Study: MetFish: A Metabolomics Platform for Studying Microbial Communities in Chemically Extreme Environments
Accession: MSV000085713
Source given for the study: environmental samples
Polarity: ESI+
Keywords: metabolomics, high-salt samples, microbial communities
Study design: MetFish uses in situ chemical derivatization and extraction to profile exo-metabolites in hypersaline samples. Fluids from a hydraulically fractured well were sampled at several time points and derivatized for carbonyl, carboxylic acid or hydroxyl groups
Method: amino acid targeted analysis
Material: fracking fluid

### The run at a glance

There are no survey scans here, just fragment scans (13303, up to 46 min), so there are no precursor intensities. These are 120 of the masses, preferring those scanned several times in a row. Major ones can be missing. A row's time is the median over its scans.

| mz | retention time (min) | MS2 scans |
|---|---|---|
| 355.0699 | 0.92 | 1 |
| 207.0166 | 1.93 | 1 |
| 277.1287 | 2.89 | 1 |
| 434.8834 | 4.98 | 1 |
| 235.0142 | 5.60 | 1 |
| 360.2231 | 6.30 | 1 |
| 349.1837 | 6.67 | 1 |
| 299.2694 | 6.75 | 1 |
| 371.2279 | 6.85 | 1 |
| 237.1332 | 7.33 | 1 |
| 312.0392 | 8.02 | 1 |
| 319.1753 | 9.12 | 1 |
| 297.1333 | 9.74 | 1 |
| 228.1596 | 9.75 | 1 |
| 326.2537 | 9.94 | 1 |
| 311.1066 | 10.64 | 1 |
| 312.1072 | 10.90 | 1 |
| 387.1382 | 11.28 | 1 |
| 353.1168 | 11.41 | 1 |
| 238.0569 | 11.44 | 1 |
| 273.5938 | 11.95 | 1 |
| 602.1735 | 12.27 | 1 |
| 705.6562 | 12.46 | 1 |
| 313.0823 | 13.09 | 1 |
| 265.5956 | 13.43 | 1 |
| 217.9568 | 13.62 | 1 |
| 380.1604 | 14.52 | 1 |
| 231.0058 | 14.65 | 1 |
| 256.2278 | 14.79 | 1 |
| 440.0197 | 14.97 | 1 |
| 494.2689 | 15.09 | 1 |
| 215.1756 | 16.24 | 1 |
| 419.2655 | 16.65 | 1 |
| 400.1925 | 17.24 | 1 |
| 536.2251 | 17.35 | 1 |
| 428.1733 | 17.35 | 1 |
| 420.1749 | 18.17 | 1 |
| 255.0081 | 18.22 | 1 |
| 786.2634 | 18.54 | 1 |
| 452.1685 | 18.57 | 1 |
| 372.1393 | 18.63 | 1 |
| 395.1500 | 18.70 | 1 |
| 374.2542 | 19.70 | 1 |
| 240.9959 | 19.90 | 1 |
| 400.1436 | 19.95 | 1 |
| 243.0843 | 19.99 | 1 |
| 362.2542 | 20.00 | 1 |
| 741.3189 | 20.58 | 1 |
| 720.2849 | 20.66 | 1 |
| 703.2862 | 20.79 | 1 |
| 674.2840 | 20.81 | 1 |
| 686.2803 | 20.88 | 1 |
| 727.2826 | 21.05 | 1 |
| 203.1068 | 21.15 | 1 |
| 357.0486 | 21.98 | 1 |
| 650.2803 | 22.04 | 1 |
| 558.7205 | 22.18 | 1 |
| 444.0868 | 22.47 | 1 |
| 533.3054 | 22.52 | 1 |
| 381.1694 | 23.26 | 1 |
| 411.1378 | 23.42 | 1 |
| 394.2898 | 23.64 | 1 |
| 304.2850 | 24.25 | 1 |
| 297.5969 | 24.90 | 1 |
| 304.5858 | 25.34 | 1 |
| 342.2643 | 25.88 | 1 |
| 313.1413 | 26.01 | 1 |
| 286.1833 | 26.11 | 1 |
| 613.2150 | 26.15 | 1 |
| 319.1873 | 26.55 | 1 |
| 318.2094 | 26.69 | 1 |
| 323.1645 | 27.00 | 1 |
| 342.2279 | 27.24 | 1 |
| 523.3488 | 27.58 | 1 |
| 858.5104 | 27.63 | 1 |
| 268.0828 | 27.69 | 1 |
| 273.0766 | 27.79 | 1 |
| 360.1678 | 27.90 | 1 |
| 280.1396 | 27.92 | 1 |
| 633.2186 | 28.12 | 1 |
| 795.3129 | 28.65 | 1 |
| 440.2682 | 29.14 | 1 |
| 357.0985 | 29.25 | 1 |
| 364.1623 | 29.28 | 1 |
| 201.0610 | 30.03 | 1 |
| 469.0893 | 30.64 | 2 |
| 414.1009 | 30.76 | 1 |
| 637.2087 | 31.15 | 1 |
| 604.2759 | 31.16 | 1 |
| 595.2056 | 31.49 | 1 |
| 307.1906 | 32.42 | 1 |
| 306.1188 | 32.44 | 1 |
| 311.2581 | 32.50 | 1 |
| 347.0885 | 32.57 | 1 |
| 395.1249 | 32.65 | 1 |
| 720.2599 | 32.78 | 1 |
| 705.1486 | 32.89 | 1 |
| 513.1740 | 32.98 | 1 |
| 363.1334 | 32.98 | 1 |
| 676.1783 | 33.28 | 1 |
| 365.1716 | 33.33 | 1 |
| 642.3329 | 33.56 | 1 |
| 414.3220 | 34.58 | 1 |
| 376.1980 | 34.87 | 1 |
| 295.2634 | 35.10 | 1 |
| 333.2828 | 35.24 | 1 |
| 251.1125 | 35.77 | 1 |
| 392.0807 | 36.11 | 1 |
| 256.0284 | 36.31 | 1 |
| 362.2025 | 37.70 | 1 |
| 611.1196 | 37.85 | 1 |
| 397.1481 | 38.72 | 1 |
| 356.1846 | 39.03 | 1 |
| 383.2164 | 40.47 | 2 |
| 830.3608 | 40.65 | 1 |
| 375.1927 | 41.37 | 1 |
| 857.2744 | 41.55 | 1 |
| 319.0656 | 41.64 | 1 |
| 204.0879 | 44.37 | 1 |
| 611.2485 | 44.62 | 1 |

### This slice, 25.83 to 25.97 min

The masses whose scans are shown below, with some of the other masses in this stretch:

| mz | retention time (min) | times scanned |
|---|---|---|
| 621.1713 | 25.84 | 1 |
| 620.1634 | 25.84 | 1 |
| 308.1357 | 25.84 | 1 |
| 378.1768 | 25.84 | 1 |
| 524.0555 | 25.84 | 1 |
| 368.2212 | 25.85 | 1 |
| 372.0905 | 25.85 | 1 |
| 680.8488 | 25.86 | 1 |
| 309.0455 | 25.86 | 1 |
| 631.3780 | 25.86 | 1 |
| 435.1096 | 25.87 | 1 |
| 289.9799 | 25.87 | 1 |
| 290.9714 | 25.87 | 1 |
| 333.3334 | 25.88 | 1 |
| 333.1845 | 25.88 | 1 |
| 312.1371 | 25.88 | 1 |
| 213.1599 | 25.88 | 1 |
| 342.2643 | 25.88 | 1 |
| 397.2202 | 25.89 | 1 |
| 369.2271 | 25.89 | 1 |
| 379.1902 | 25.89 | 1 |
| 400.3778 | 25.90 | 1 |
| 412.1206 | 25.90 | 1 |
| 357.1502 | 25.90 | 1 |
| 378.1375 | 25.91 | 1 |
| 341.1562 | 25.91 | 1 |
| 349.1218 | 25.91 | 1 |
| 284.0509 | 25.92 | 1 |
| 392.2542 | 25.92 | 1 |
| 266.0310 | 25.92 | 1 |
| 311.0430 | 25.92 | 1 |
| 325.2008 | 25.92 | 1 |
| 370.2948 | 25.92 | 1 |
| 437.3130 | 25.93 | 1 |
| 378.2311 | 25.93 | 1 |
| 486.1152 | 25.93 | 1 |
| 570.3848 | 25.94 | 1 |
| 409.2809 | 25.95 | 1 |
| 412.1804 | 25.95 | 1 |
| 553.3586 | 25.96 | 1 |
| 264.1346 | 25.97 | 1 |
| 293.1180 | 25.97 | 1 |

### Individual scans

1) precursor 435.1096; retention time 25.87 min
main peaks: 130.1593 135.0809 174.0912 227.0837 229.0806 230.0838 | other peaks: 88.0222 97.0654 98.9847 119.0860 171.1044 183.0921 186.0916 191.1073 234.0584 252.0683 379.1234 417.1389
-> Small ions: 130.1593 C8H20N+, 119.0860 C9H11+, 97.0654 C6H9O+. Formula: undetermined. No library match.

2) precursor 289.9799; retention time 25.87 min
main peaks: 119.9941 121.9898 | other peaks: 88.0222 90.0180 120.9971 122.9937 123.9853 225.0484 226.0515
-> Formula candidates: C3H11NNaO9P2+ 0.08. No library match.

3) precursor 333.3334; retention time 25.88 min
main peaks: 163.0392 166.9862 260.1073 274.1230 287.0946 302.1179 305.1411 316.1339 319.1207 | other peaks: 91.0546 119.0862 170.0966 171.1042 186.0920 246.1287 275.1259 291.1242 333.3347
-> Small ions: 119.0862 C9H11+, 91.0546 C7H7+. Formula: undetermined. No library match.

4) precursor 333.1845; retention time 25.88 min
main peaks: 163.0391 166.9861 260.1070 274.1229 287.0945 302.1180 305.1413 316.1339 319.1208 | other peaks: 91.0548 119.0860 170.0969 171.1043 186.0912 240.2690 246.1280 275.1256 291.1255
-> Small ions: 119.0860 C9H11+, 91.0548 C7H7+. Formula: undetermined. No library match.

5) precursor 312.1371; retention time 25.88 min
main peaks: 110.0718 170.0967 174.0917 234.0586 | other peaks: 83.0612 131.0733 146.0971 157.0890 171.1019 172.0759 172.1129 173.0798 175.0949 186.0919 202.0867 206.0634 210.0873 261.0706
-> Small ions: 172.1129 C12H14N+, 146.0971 C10H12N+, 110.0718 C5H8N3+, 83.0612 C4H7N2+. Formula: undetermined. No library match.

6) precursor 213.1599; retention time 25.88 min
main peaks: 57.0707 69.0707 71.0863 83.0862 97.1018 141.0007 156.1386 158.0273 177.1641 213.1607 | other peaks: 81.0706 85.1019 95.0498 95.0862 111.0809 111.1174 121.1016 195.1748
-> Ion formula probably C11H21N2O2+. Estimated probability 0.61.
Peaks: 213.1607 = C11H21N2O2+ (precursor); 156.1386 = C9H18NO+; 121.1016 = C9H13+; 111.1174 = C8H15+; 111.0809 = C7H11O+; 97.1018 = C7H13+; 95.0862 = C7H11+; 95.0498 = C6H7O+; 85.1019 = C6H13+; 83.0862 = C6H11+; 81.0706 = C6H9+; 71.0863 = C5H11+; 69.0707 = C5H9+; 57.0707 = C4H9+

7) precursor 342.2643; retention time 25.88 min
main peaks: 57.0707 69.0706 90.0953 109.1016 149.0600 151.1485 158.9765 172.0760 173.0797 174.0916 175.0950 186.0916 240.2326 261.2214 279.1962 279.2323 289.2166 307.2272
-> Ion formula probably C19H36NO4+. Estimated probability 0.85.
Peaks: 307.2272 = C19H31O3+; 289.2166 = C19H29O2+; 279.2323 = C18H31O2+; 279.1962 = C17H27O3+; 240.2326 = C15H30NO+; 151.1485 = C11H19+; 149.0600 = C9H9O2+; 109.1016 = C8H13+; 69.0706 = C5H9+; 57.0707 = C4H9+

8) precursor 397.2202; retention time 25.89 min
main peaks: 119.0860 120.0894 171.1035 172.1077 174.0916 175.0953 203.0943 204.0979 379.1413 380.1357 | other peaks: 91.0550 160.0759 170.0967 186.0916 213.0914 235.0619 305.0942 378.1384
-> Small ions: 119.0860 C9H11+, 91.0550 C7H7+. Formula: undetermined. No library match.

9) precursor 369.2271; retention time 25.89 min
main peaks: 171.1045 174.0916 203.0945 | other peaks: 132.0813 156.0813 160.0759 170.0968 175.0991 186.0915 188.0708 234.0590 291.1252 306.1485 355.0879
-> Small ions: 132.0813 C9H10N+. Formula: undetermined. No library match.

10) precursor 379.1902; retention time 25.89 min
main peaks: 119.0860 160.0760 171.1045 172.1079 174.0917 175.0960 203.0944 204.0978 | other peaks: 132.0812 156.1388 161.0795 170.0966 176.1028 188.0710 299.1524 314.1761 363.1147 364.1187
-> Small ions: 132.0812 C9H10N+, 119.0860 C9H11+. Formula: undetermined. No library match.

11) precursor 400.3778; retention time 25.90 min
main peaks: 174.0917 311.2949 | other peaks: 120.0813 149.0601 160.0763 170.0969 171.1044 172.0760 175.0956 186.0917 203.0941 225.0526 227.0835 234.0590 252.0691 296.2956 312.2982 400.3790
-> Small ions: 120.0813 C8H10N+. Formula candidates: C24H50NO3+ 0.43. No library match.

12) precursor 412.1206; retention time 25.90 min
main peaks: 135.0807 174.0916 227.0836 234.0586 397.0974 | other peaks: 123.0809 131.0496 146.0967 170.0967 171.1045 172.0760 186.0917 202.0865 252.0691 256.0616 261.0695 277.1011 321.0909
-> Small ions: 146.0967 C10H12N+. Formula: undetermined. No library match.

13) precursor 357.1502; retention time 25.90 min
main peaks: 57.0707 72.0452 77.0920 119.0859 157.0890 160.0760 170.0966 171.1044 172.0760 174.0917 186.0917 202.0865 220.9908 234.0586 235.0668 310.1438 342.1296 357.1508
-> Small ions: 119.0859 C9H11+, 72.0452 C3H6NO+, 57.0707 C4H9+. Formula: undetermined. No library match.

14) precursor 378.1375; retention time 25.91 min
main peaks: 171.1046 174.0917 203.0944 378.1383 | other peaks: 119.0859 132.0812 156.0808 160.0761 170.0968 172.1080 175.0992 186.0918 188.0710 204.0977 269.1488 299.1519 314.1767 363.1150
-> Ion formula probably C19H24NO5S+. Estimated probability 0.59.
Peaks: 378.1383 = C19H24NO5S+ (precursor); 363.1150 = C18H21NO5S+•; 203.0944 = C12H13NO2+•; 160.0761 = C10H10NO+; 156.0808 = C11H10N+; 132.0812 = C9H10N+

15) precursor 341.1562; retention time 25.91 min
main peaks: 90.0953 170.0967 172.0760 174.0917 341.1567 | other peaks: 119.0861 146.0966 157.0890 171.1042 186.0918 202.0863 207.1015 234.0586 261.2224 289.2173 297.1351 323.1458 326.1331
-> Neutral losses: H2O to 323.1458. Small ions: 119.0861 C9H11+. Formula: undetermined. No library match.

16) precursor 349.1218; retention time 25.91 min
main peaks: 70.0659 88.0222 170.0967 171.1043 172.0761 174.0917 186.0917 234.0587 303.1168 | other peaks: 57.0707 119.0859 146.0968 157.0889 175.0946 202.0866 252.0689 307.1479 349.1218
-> [M+H]+ of C17H20N2O4S; a weak lead is CN(C)c1cccc2c(S(=O)(=O)N3CCCC3C(=O)O)cccc12 or something close to it. Estimated probability 0.52. Likely class: Naphthalenes.
Peaks: 349.1218 = C17H21N2O4S+ (precursor); 303.1168 = C16H19N2O2S+; 234.0587 = C12H12NO2S+; 202.0866 = C12H12NO2+; 186.0917 = C12H12NO+; 172.0761 = C11H10NO+; 146.0968 = C10H12N+; 119.0859 = C9H11+; 88.0222 = C3H6NS+; 70.0659 = C4H8N+; 57.0707 = C4H9+
Structure candidates for C17H20N2O4S [M+H]+, most likely first: CN(C)c1cccc2c(S(=O)(=O)N3CCCC3C(=O)O)cccc12: 0.34; none of these: 0.66

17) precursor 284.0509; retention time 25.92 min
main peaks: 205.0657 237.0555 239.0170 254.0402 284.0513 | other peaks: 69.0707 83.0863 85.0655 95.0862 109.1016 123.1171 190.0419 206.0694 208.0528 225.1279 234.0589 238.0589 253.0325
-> Likely metal adduct ion. Estimated probability 0.76.

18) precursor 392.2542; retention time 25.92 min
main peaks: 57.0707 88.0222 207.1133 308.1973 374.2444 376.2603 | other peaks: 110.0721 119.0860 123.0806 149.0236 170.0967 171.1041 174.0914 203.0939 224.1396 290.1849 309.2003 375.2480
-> Ion C21H34N3O4+, likely [M+H]+ of C21H33N3O4; structure open. Estimated probability 0.72.
Peaks: 374.2444 = C21H32N3O3+; 308.1973 = C16H26N3O3+; 224.1396 = C11H18N3O2+; 207.1133 = C11H15N2O2+; 149.0236 = C8H5O3+; 123.0806 = C8H11O+; 119.0860 = C9H11+; 110.0721 = C5H8N3+; 57.0707 = C4H9+
Structure candidates for C21H33N3O4 [M+H]+, most likely first: CC(C)(C)C(=O)Nc1cc(NC(=O)C(C)(C)C)c(O)c(NC(=O)C(C)(C)C)c1 (in silico): 0.19; none of these: 0.81

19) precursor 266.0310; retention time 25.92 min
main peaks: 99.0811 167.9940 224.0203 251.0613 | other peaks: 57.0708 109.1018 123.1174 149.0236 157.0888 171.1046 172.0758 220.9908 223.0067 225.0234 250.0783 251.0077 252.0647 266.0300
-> Neutral losses: C2H2O to 224.0203. Small ions: 57.0708 C4H9+. Formula: undetermined. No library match.

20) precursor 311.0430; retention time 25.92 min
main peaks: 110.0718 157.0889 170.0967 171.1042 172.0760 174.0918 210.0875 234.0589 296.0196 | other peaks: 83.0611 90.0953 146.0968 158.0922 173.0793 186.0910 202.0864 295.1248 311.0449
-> Small ions: 146.0968 C10H12N+, 110.0718 C5H8N3+, 83.0611 C4H7N2+. Formula: undetermined. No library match.

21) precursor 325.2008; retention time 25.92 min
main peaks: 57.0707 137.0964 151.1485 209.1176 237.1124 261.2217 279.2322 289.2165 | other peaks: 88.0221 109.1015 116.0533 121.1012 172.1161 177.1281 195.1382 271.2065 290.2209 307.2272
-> Small ions: 151.1485 C11H19+, 121.1012 C9H13+, 109.1015 C8H13+, 57.0707 C4H9+. Formula: undetermined. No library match.

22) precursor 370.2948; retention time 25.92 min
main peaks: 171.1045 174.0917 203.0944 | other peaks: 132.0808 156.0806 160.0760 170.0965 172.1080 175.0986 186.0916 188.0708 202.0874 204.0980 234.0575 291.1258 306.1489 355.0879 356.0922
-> Small ions: 132.0808 C9H10N+. Formula candidates: C21H40NO4+ 0.50. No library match.

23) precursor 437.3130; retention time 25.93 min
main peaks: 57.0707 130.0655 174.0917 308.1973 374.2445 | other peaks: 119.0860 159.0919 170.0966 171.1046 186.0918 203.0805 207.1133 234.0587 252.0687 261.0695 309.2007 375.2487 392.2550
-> Small ions: 159.0919 C10H11N2+, 130.0655 C9H8N+, 119.0860 C9H11+, 57.0707 C4H9+. Formula candidates: C23H41N4O4+ 0.35. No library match.

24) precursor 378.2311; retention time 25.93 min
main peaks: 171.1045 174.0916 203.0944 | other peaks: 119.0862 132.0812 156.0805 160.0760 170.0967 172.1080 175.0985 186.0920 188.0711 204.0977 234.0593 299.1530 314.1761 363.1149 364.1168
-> Small ions: 132.0812 C9H10N+. Formula candidates: C18H36NO5S+ 0.30. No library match.

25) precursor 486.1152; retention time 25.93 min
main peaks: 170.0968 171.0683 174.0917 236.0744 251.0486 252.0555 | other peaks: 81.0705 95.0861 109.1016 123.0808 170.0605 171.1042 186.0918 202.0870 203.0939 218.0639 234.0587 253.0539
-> Small ions: 123.0808 C8H11O+, 109.1016 C8H13+, 95.0861 C7H11+, 81.0705 C6H9+. Formula: undetermined. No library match.

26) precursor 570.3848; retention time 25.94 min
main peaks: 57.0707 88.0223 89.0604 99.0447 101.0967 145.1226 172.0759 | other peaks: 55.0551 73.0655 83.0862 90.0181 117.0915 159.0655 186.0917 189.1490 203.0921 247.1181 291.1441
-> The ion is C27H56NO11+. Estimated probability 0.99.
Peaks: 291.1441 = C13H23O7+; 247.1181 = C11H19O6+; 203.0921 = C9H15O5+; 189.1490 = C10H21O3+; 186.0917 = C12H12NO+; 172.0759 = C11H10NO+; 159.0655 = C7H11O4+; 145.1226 = C8H17O2+; 117.0915 = C6H13O2+; 101.0967 = C6H13O+; 99.0447 = C5H7O2+; 89.0604 = C4H9O2+; 83.0862 = C6H11+; 73.0655 = C4H9O+; 57.0707 = C4H9+; 55.0551 = C4H7+

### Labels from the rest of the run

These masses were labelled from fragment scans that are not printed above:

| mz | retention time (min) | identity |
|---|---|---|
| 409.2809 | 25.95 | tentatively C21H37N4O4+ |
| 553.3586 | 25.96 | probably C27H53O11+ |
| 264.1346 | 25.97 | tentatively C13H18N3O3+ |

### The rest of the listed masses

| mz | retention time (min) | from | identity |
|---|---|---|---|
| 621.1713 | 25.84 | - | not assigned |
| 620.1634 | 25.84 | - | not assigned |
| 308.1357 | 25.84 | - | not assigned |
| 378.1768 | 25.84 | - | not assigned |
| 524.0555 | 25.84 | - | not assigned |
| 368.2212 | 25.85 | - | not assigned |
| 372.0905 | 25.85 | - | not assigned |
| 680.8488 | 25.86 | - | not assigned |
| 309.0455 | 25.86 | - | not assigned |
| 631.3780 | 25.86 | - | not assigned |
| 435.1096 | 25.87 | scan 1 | not assigned |
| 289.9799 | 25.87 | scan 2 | not assigned |
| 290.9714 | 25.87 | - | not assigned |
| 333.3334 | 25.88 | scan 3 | not assigned |
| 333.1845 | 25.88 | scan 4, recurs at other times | not assigned (perhaps background, or a peak's tail) |
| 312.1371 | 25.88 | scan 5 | not assigned |
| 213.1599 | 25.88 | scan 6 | tentatively C11H21N2O2+ |
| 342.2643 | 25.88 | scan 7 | tentatively C19H36NO4+ |
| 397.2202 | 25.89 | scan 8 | not assigned |
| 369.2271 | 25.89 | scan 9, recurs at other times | not assigned (perhaps background, or a peak's tail) |
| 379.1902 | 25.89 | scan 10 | not assigned |
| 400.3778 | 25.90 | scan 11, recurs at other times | not assigned (perhaps background, or a peak's tail) |
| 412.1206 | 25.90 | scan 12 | not assigned |
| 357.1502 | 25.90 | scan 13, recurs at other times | not assigned (perhaps background, or a peak's tail) |
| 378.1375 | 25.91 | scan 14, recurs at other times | tentatively C19H24NO5S+ (perhaps background, or a peak's tail) |
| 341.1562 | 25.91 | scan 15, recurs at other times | not assigned (perhaps background, or a peak's tail) |
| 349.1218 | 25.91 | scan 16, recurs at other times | tentatively CN(C)c1cccc2c(S(=O)(=O)N3CCCC3C(=O)O)cccc12 or an isomer, C17H20N2O4S [M+H]+ (perhaps background, or a peak's tail) |
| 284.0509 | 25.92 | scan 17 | probably a metal adduct ion |
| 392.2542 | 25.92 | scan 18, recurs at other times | probably C21H33N3O4 [M+H]+ (perhaps background, or a peak's tail) |
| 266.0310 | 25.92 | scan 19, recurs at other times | not assigned (perhaps background, or a peak's tail) |
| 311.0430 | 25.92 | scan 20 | not assigned |
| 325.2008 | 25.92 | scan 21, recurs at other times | not assigned (perhaps background, or a peak's tail) |
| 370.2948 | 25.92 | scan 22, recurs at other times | not assigned (perhaps background, or a peak's tail) |
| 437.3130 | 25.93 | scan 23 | not assigned |
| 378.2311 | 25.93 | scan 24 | not assigned |
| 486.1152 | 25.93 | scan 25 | not assigned |
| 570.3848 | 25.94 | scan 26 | C27H56NO11+ |
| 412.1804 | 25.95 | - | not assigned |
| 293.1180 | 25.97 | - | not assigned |